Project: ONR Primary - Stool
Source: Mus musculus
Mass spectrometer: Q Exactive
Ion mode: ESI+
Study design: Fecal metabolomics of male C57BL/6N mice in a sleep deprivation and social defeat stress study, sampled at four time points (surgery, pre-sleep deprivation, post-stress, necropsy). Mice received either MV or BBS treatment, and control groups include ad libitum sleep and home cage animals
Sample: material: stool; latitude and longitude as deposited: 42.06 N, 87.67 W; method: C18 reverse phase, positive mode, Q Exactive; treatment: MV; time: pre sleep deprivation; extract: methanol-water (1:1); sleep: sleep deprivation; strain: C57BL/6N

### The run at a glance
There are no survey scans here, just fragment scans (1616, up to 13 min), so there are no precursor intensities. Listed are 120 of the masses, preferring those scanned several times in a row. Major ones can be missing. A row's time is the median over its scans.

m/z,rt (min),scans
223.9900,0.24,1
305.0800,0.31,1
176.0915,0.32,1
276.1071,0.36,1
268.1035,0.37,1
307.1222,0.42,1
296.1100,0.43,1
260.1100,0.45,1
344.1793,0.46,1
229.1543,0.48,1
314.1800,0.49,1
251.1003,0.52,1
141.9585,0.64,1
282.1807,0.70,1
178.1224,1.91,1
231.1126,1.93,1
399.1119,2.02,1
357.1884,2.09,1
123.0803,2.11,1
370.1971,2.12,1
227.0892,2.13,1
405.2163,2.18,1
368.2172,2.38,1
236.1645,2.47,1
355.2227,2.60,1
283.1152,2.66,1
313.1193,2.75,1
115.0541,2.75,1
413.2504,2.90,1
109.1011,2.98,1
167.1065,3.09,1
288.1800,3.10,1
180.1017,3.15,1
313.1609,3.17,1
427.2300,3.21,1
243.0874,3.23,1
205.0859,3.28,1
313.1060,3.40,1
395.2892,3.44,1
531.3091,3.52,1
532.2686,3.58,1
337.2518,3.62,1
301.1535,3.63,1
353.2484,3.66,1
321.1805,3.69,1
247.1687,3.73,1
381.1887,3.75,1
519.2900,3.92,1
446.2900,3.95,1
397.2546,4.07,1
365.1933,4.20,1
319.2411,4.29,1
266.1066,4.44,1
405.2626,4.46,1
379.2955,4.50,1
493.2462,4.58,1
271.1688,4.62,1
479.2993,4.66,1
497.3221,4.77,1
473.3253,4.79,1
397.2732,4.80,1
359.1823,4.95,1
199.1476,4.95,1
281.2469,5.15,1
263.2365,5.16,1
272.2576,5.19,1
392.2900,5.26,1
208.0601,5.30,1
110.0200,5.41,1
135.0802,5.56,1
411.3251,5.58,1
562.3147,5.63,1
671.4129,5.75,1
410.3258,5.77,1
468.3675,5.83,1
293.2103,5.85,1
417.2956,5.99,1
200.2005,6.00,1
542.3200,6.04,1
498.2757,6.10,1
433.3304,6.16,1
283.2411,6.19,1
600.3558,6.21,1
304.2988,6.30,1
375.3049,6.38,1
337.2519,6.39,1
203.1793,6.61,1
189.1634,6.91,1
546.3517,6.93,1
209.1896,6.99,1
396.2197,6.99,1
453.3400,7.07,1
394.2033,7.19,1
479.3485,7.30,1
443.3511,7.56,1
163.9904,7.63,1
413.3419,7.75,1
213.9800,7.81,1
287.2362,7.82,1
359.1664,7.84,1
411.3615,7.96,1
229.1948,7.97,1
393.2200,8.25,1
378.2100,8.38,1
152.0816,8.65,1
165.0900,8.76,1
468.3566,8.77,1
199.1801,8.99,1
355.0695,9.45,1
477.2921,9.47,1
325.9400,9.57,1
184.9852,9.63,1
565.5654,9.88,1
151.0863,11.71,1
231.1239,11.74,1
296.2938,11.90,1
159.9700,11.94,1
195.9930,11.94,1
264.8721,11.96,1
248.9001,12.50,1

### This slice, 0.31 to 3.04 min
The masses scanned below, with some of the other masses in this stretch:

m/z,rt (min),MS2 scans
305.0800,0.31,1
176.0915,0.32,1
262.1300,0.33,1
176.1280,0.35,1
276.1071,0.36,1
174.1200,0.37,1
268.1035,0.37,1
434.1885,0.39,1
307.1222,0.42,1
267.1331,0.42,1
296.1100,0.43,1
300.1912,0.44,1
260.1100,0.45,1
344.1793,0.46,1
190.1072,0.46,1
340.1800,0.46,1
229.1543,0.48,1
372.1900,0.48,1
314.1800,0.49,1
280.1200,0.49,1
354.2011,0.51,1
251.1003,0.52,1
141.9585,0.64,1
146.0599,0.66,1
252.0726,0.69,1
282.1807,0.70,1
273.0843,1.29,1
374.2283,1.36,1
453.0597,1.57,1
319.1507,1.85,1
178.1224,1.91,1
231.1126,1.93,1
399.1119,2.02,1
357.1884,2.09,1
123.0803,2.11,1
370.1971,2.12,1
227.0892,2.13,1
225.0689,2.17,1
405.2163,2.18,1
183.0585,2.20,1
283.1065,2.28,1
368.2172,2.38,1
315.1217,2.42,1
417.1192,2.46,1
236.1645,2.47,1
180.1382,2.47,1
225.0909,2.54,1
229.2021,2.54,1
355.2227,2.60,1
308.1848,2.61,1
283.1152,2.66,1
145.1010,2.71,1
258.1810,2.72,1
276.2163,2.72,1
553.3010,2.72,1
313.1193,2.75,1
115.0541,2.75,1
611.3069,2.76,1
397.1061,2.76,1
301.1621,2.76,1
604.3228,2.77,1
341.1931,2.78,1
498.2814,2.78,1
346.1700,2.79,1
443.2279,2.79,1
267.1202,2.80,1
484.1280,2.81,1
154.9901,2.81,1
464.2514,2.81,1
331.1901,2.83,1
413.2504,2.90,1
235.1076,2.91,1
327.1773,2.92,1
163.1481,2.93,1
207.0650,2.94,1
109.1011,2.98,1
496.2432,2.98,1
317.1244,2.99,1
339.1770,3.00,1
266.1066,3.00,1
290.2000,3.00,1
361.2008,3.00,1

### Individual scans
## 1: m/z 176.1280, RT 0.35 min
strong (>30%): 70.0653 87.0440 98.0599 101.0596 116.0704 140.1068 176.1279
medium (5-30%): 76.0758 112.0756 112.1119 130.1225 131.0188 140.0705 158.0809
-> Ion C8H18NO3+, likely [M+H]+ of C8H17NO3; structure open.
Annotated peaks: 70.0653: C4H8N+ loss of C4H10O3; 76.0758: C3H10NO+ loss of C5H8O2; 87.0440: C4H7O2+ loss of C4H11NO; 98.0599: C5H8NO+; 101.0596: C5H9O2+ loss of C3H9NO; 112.0756: C6H10NO+; 112.1119: C7H14N+ loss of CH2O2 + H2O; 116.0704: C5H10NO2+ loss of C3H8O; 130.1225: C7H16NO+ loss of CH2O2; 140.1068: C8H14NO+ loss of 2 H2O; 176.1279: C8H18NO3+ (precursor)

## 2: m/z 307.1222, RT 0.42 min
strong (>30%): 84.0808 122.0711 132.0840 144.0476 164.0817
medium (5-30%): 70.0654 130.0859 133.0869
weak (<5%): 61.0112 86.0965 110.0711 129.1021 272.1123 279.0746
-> Ion C14H19N4O2S+, likely [M]+ of C14H19N4O2S; structure open.
Annotated peaks: 70.0654: C4H8N+; 84.0808: C5H10N+; 86.0965: C5H12N+; 110.0711: C5H8N3+ loss of C9H11NO2S; 122.0711: C6H8N3+ loss of C8H11NO2S; 130.0859: C6H12NO2+ loss of C8H7N3S; 132.0840: C6H14NS+ loss of C8H5N3O2; 144.0476: C6H10NOS+ loss of C8H9N3O; 164.0817: C8H10N3O+ loss of C6H9NOS
Chance of each structure for C14H19N4O2S [M]+: CC(=O)OCCc1sc[n+](Cc2cnc(C)nc2N)c1C, p=23%; CC(=O)Nc1nc(C)ncc1C[n+]1csc(CCO)c1C (in silico), p=13%; CC(=O)Nc1ccc(C[n+]2csc(CCO)c2C)c(N)n1, p=4%; something else, p=60%

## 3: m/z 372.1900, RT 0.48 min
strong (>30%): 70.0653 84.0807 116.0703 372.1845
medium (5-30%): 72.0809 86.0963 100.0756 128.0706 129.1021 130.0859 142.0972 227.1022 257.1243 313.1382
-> Small ions: 142.0972 C6H12N3O+, 130.0859 C6H12NO2+, 129.1021 C6H13N2O+, 128.0706 C6H10NO2+, 116.0703 C5H10NO2+, 100.0756 C5H10NO+, 86.0963 C5H12N+, 84.0807 C5H10N+, 72.0809 C4H10N+, 70.0653 C4H8N+.

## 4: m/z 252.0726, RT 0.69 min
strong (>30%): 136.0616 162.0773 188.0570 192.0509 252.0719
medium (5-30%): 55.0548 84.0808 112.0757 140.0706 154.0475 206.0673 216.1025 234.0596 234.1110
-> Tentatively 2-(9H-purin-6-ylamino)butanedioic acid, O=C(O)CC(Nc1ncnc2[nH]cnc12)C(=O)O (C9H9N5O4, [M+H]+). Class: Carboxylic acids and derivatives.
Annotated peaks: 55.0548: C4H7+ loss of C5H3N5O4; 112.0757: C6H10NO+ loss of C3N4O3; 136.0616: C5H6N5+ loss of C4H4O4; 140.0706: C7H10NO2+ loss of C2N4O2; 154.0475: C5H6N4O2+•; 162.0773: C7H8N5+ loss of C2H2O4; 188.0570: C8H6N5O+ loss of CH2O2 + H2O; 192.0509: C7H6N5O2+ loss of C2H4O2; 206.0673: C8H8N5O2+ loss of CH2O2; 252.0719: C9H10N5O4+ (precursor)
Chance of each structure for C9H9N5O4 [M+H]+: 2-(9H-purin-6-ylamino)butanedioic acid, O=C(O)CC(Nc1ncnc2[nH]cnc12)C(=O)O, p=52%; O=C(O)CC(N=c1ncnc2[nH][nH]cc1-2)C(=O)O (in silico), p=5%; something else, p=43%

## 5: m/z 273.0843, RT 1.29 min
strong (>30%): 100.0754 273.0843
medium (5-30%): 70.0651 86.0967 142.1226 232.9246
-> The ion is C12H14N2NaO4+. Another ion of the same compound would help confirm this.
Annotated peaks: 70.0651: C4H8N+; 100.0754: C5H10NO+ loss of C7H4NNaO3; 273.0843: C12H14N2NaO4+ (precursor)

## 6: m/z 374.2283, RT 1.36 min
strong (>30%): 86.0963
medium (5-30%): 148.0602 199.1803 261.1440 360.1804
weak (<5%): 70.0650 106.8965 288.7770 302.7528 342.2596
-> Ion C17H32N3O6+, likely [M+H]+ of C17H31N3O6; structure open.
Annotated peaks: 70.0650: C4H8N+; 86.0963: C5H12N+; 148.0602: C5H10NO4+; 199.1803: C11H23N2O+ loss of C6H9NO5; 261.1440: C11H21N2O5+ loss of C6H11NO
Chance of each structure for C17H31N3O6 [M+H]+: Ile-Ile-Glu, CCC(C)C(N)C(=O)NC(C(=O)NC(CCC(=O)O)C(=O)O)C(C)CC, p=6%; Leu-Leu-Glu, CC(C)CC(N)C(=O)NC(CC(C)C)C(=O)NC(CCC(=O)O)C(=O)O, p=6%; Ile-Leu-Glu, CCC(C)C(N)C(=O)NC(CC(C)C)C(=O)NC(CCC(=O)O)C(=O)O, p=5%; something else, p=83%

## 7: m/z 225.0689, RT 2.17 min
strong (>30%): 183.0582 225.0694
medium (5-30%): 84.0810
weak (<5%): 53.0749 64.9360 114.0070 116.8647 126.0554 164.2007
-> Ion formula probably C10H13N2O2S+.
Annotated peaks: 84.0810: C5H10N+ loss of C5H3NO2S; 126.0554: C6H8NO2+ loss of C4H5NS; 183.0582: C8H11N2OS+ loss of C2H2O; 225.0694: C10H13N2O2S+ (precursor)
Chance of each structure for C10H12N2O2S [M+H]+: CC(=O)Nc1nc2c(s1)C(=O)CC(C)C2, p=7%; CC(=O)c1sc(N2C=COCC2)nc1C (in silico), p=4%; CC(=O)Nc1nc2c(s1)C(=O)CCCC2, p=4%; something else, p=85%

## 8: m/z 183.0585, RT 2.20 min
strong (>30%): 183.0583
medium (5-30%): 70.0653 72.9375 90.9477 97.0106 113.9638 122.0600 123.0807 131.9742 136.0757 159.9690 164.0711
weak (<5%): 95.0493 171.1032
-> Ion formula probably C8H11N2OS+. A better scan would help confirm this.

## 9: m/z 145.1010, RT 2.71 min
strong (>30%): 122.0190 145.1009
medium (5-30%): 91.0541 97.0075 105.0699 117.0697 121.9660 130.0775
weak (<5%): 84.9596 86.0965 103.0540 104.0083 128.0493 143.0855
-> The ion is C11H13+.

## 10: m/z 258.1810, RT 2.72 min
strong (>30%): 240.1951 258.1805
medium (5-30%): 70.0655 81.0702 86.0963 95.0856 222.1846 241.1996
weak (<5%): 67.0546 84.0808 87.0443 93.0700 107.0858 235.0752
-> Small ions: 95.0856 C7H11+, 86.0963 C5H12N+, 81.0702 C6H9+, 70.0655 C4H8N+.

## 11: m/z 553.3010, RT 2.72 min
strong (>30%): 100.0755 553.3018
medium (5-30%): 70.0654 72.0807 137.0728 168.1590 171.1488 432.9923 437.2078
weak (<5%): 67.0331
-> Ion formula probably C30H41N4O6+.
Annotated peaks: 70.0654: C4H8N+; 72.0807: C4H10N+; 100.0755: C5H10NO+; 171.1488: C9H19N2O+; 437.2078: C25H29N2O5+ loss of C5H12N2O; 553.3018: C30H41N4O6+ (precursor)
Chance of each structure for C30H40N4O6 [M+H]+: CC1CN(C(C)CO)C(=O)c2cc(NC(=O)Cc3ccccc3)ccc2OC1CN(C)C(=O)CN1CCOCC1 (in silico), p=5%; CNCC1Oc2ccc(NC(=O)CCN3CCOCC3)cc2C(=O)N(C(C)COC(=O)c2ccccc2)CC1C (in silico), p=5%; something else, p=90%

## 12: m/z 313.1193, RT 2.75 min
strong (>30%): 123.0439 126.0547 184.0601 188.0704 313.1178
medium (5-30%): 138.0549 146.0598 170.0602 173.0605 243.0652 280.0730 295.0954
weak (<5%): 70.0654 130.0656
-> Ion C17H17N2O4+, likely [M+H]+ of C17H16N2O4; structure open.
Annotated peaks: 123.0439: C7H7O2+ loss of C10H10N2O2; 126.0547: C6H8NO2+ loss of C11H9NO2; 130.0656: C9H8N+ loss of C8H9NO4; 138.0549: C7H8NO2+ loss of C10H9NO2; 146.0598: C9H8NO+ loss of C8H9NO3; 170.0602: C11H8NO+ loss of C6H9NO3; 173.0605: C11H9O2+ loss of C6H8N2O2; 184.0601: C8H10NO4+ loss of C9H7N; 188.0704: C11H10NO2+ loss of C6H7NO2; 243.0652: C14H11O4+ loss of C3H6N2; 313.1178: C17H17N2O4+ (precursor)
Chance of each structure for C17H16N2O4 [M+H]+: Calipyridone C, Cc1cc(O)cc(=O)n1C(Cc1c[nH]c2ccccc12)C(=O)O, p=18%; 2-(2,6-dihydroxyanilino)-3-(1H-indol-3-yl)propanoic acid, O=C(O)C(Cc1c[nH]c2ccccc12)Nc1c(O)cccc1O, p=6%; Cc1ccc(C(=O)NC(Cc2c[nH]c3ccccc23)C(=O)O)o1, p=5%; something else, p=71%

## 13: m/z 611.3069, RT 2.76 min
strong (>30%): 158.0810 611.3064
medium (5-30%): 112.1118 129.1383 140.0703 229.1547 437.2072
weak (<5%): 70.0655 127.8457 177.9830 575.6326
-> Small ions: 158.0810 C7H12NO3+, 140.0703 C7H10NO2+, 129.1383 C7H17N2+, 112.1118 C7H14N+. Tentative formulas, best first: C32H43N4O8+ 0.09.

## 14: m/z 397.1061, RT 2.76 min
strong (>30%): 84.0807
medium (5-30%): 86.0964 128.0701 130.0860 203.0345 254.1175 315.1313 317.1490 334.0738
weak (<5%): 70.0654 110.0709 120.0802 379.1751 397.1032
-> Neutral losses: SO3 to 317.1490. Small ions: 130.0860 C6H12NO2+, 86.0964 C5H12N+, 84.0807 C5H10N+. Tentative formulas, best first: C17H21N2O7S+ 0.33.

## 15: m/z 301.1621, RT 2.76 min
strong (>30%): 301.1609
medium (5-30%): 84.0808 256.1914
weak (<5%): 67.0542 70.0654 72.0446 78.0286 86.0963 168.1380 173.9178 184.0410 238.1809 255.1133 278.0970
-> Small ions: 168.1380 C10H18NO+, 86.0963 C5H12N+, 84.0808 C5H10N+, 72.0446 C3H6NO+, 70.0654 C4H8N+, 67.0542 C5H7+.

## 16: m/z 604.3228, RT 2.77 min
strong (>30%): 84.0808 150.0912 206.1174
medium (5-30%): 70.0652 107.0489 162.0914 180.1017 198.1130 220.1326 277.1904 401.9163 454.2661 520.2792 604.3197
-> Small ions: 150.0912 C9H12NO+, 107.0489 C7H7O+, 84.0808 C5H10N+, 70.0652 C4H8N+.

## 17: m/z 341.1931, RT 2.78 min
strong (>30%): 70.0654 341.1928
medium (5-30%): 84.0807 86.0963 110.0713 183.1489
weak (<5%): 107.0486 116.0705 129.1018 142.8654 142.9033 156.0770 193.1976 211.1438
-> Small ions: 129.1018 C6H13N2O+, 116.0705 C5H10NO2+, 110.0713 C5H8N3+, 86.0963 C5H12N+, 84.0807 C5H10N+, 70.0654 C4H8N+. Tentative formulas, best first: C14H25N6O4+ 0.12.

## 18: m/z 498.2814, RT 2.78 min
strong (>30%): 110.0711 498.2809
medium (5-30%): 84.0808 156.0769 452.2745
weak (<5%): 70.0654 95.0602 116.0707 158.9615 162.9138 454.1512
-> Ion formula probably C24H40N3O8+. Class: Carboxylic acids and derivatives. A better scan would help confirm this.
Annotated peaks: 70.0654: C4H8N+; 84.0808: C5H10N+; 95.0602: C5H7N2+; 110.0711: C5H8N3+; 116.0707: C5H10NO2+; 156.0769: C6H10N3O2+; 452.2745: C23H38N3O6+ loss of CH2O2; 498.2809: C24H40N3O8+ (precursor)

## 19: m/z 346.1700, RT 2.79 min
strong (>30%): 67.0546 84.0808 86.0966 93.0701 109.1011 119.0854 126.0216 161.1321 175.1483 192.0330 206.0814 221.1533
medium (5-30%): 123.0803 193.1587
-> Small ions: 123.0803 C8H11O+, 119.0854 C9H11+, 109.1011 C8H13+, 93.0701 C7H9+, 86.0966 C5H12N+, 84.0808 C5H10N+, 67.0546 C5H7+.

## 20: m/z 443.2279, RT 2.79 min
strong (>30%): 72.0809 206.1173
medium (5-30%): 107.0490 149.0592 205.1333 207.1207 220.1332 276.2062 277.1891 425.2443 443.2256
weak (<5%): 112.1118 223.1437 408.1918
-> Small ions: 107.0490 C7H7O+, 72.0809 C4H10N+. Tentative formulas, best first: C23H31N4O5+ 0.46.

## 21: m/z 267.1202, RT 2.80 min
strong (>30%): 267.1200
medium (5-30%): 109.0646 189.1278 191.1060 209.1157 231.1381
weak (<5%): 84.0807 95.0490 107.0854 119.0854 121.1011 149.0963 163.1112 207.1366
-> Small ions: 121.1011 C9H13+, 109.0646 C7H9O+, 107.0854 C8H11+, 95.0490 C6H7O+, 84.0807 C5H10N+.

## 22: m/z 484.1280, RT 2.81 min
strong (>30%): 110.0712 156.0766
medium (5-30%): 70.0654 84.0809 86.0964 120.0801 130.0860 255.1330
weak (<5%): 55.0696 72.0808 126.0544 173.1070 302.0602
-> Small ions: 156.0766 C6H10N3O2+, 130.0860 C6H12NO2+, 120.0801 C8H10N+, 110.0712 C5H8N3+, 86.0964 C5H12N+, 84.0809 C5H10N+, 70.0654 C4H8N+. Tentative formulas, best first: C16H23N5NaO11+ 0.22; C22H22N5O6S+ 0.10.

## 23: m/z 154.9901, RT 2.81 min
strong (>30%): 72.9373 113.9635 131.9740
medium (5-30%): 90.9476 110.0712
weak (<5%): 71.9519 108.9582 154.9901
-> Reads as inorganic or metal-containing ion.

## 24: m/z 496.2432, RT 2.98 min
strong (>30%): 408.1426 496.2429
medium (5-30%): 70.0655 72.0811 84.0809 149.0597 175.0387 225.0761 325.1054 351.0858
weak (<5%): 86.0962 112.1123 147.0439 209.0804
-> Ion C27H34N3O6+, likely [M+H]+ of C27H33N3O6; structure open. A better scan would help confirm this.
Annotated peaks: 70.0655: C4H8N+; 72.0811: C4H10N+; 84.0809: C5H10N+; 86.0962: C5H12N+; 112.1123: C7H14N+; 147.0439: C9H7O2+; 149.0597: C9H9O2+; 175.0387: C10H7O3+; 209.0804: C11H13O4+; 225.0761: C11H13O5+; 351.0858: C20H15O6+ loss of C7H19N3; 408.1426: C23H22NO6+ loss of C4H12N2; 496.2429: C27H34N3O6+ (precursor)
Chance of each structure for C27H33N3O6 [M+H]+: COc1ccc2cc1Oc1cc(cc(OC)c1O)C=CC(=O)NCCCCNCCCNC(=O)C=C2, p=9%; COc1c2ccc(c1OC)Oc1cc(ccc1O)C=CC(=O)NCCCNCCCCNC(=O)C=C2, p=8%; COc1cc2ccc1Oc1cc(cc(OC)c1O)C=CC(=O)NCCCCNCCCNC(=O)C=C2 (in silico), p=4%; COc1cc2ccc1C=CC(=O)NCCCCNCCCNC(=O)C=Cc1cc(OC)c(O)c(c1)O2 (in silico), p=4%; something else, p=75%

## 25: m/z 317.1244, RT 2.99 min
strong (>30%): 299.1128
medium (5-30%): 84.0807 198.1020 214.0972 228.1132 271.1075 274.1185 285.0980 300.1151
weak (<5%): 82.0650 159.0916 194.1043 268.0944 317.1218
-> Ion formula probably C15H17N4O4+. A better scan would help confirm this.
Annotated peaks: 84.0807: C5H10N+; 198.1020: C12H12N3+ loss of C3H5NO4; 214.0972: C12H12N3O+ loss of C3H5NO3; 228.1132: C13H14N3O+ loss of C2H3NO3; 274.1185: C14H16N3O3+ loss of HNCO; 285.0980: C14H13N4O3+ loss of CH4O; 299.1128: C15H15N4O3+ loss of H2O; 317.1218: C15H17N4O4+ (precursor)

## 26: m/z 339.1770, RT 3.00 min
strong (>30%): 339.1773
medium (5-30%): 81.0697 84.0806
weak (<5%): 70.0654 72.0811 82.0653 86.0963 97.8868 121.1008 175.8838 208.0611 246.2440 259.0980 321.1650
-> Small ions: 121.1008 C9H13+, 86.0963 C5H12N+, 84.0806 C5H10N+, 82.0653 C5H8N+, 81.0697 C6H9+, 72.0811 C4H10N+, 70.0654 C4H8N+.

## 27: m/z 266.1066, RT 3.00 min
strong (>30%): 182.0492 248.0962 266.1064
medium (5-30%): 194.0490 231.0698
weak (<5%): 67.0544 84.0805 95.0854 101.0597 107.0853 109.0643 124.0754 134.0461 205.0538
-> Likely CSc1nc(NCC=C(C)CO)c2[nH]cnc2n1 (C11H15N5OS, [M+H]+). Class: Imidazopyrimidines.
Annotated peaks: 182.0492: C6H8N5S+ (piece *Nc1nc(SC)nc2nc[nH]c12); 194.0490: C7H8N5S+ (piece *CNc1nc(SC)nc2nc[nH]c12); 231.0698: C11H11N4S+ loss of H2O + NH3; 248.0962: C11H14N5S+ loss of H2O; 266.1064: C11H16N5OS+ (precursor)
Chance of each structure for C11H15N5OS [M+H]+: CSc1nc(NCC=C(C)CO)c2[nH]cnc2n1, p=79%; something else, p=21%

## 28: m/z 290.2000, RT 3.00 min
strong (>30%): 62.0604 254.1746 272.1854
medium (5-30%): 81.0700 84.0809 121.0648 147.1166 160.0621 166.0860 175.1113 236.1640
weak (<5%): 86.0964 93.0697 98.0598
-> Small ions: 84.0809 C5H10N+, 81.0700 C6H9+, 62.0604 C2H8NO+.

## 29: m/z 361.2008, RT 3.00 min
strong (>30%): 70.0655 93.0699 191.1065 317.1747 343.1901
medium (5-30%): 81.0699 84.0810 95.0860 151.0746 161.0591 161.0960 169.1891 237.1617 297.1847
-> Neutral losses: H2O to 343.1901, CH2O2 + H2O to 297.1847. Small ions: 95.0860 C7H11+, 93.0699 C7H9+, 84.0810 C5H10N+, 81.0699 C6H9+, 70.0655 C4H8N+.

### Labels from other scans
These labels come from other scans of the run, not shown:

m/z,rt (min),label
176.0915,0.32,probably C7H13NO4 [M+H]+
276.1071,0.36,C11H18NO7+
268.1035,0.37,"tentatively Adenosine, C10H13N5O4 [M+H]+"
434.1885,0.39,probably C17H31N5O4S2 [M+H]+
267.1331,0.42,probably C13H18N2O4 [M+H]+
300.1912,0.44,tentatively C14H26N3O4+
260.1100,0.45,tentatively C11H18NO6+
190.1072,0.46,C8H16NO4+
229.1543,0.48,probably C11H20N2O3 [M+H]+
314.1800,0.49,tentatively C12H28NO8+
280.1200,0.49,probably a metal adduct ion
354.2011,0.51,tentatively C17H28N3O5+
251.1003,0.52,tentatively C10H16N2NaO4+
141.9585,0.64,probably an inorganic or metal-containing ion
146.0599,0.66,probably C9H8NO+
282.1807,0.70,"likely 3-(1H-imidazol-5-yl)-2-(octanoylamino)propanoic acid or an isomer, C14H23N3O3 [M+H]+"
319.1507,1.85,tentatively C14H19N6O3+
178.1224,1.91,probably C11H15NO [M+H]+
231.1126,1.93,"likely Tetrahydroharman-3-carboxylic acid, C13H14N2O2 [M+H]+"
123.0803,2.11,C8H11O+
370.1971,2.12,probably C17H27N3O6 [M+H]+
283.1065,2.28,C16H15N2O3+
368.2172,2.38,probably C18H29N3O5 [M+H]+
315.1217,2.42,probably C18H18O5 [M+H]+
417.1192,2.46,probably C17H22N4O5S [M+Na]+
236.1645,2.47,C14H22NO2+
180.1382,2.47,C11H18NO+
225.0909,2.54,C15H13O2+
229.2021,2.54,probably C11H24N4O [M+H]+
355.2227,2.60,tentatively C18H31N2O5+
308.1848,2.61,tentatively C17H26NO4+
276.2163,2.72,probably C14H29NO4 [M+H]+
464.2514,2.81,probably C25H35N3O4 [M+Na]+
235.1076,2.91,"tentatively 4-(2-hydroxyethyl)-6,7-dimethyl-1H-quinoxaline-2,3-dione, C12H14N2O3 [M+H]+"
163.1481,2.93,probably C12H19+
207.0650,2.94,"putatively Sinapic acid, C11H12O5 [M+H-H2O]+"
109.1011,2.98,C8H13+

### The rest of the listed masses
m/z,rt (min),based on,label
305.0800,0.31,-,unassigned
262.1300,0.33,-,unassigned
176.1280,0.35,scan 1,probably C8H17NO3 [M+H]+
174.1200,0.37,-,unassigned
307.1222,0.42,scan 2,probably C14H19N4O2S [M]+
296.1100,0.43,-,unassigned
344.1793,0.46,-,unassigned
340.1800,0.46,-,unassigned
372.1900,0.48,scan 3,unassigned
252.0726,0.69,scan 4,"tentatively 2-(9H-purin-6-ylamino)butanedioic acid, C9H9N5O4 [M+H]+"
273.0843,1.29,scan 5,probably C12H14N2NaO4+
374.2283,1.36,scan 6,probably C17H31N3O6 [M+H]+
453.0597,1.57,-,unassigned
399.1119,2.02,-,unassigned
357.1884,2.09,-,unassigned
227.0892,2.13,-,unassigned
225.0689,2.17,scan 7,tentatively C10H13N2O2S+
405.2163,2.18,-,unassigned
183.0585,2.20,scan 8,tentatively C8H11N2OS+
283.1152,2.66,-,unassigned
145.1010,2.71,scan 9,probably C11H13+
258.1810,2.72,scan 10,unassigned
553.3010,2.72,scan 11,tentatively C30H41N4O6+
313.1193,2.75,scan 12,probably C17H16N2O4 [M+H]+
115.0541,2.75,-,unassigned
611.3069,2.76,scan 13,unassigned
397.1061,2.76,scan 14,unassigned
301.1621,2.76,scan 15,unassigned
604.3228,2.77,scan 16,unassigned
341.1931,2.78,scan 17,unassigned
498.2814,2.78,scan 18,tentatively C24H40N3O8+
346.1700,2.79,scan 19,unassigned
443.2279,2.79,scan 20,unassigned
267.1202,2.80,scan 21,unassigned
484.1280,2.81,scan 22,unassigned
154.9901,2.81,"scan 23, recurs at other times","probably an inorganic or metal-containing ion (perhaps background, or a peak's tail)"
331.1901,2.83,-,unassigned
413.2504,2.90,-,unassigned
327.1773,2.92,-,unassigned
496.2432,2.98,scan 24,probably C27H33N3O6 [M+H]+
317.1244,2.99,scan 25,tentatively C15H17N4O4+
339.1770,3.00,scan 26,unassigned
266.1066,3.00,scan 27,"likely CSc1nc(NCC=C(C)CO)c2[nH]cnc2n1, C11H15N5OS [M+H]+"
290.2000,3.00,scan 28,unassigned
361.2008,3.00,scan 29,unassigned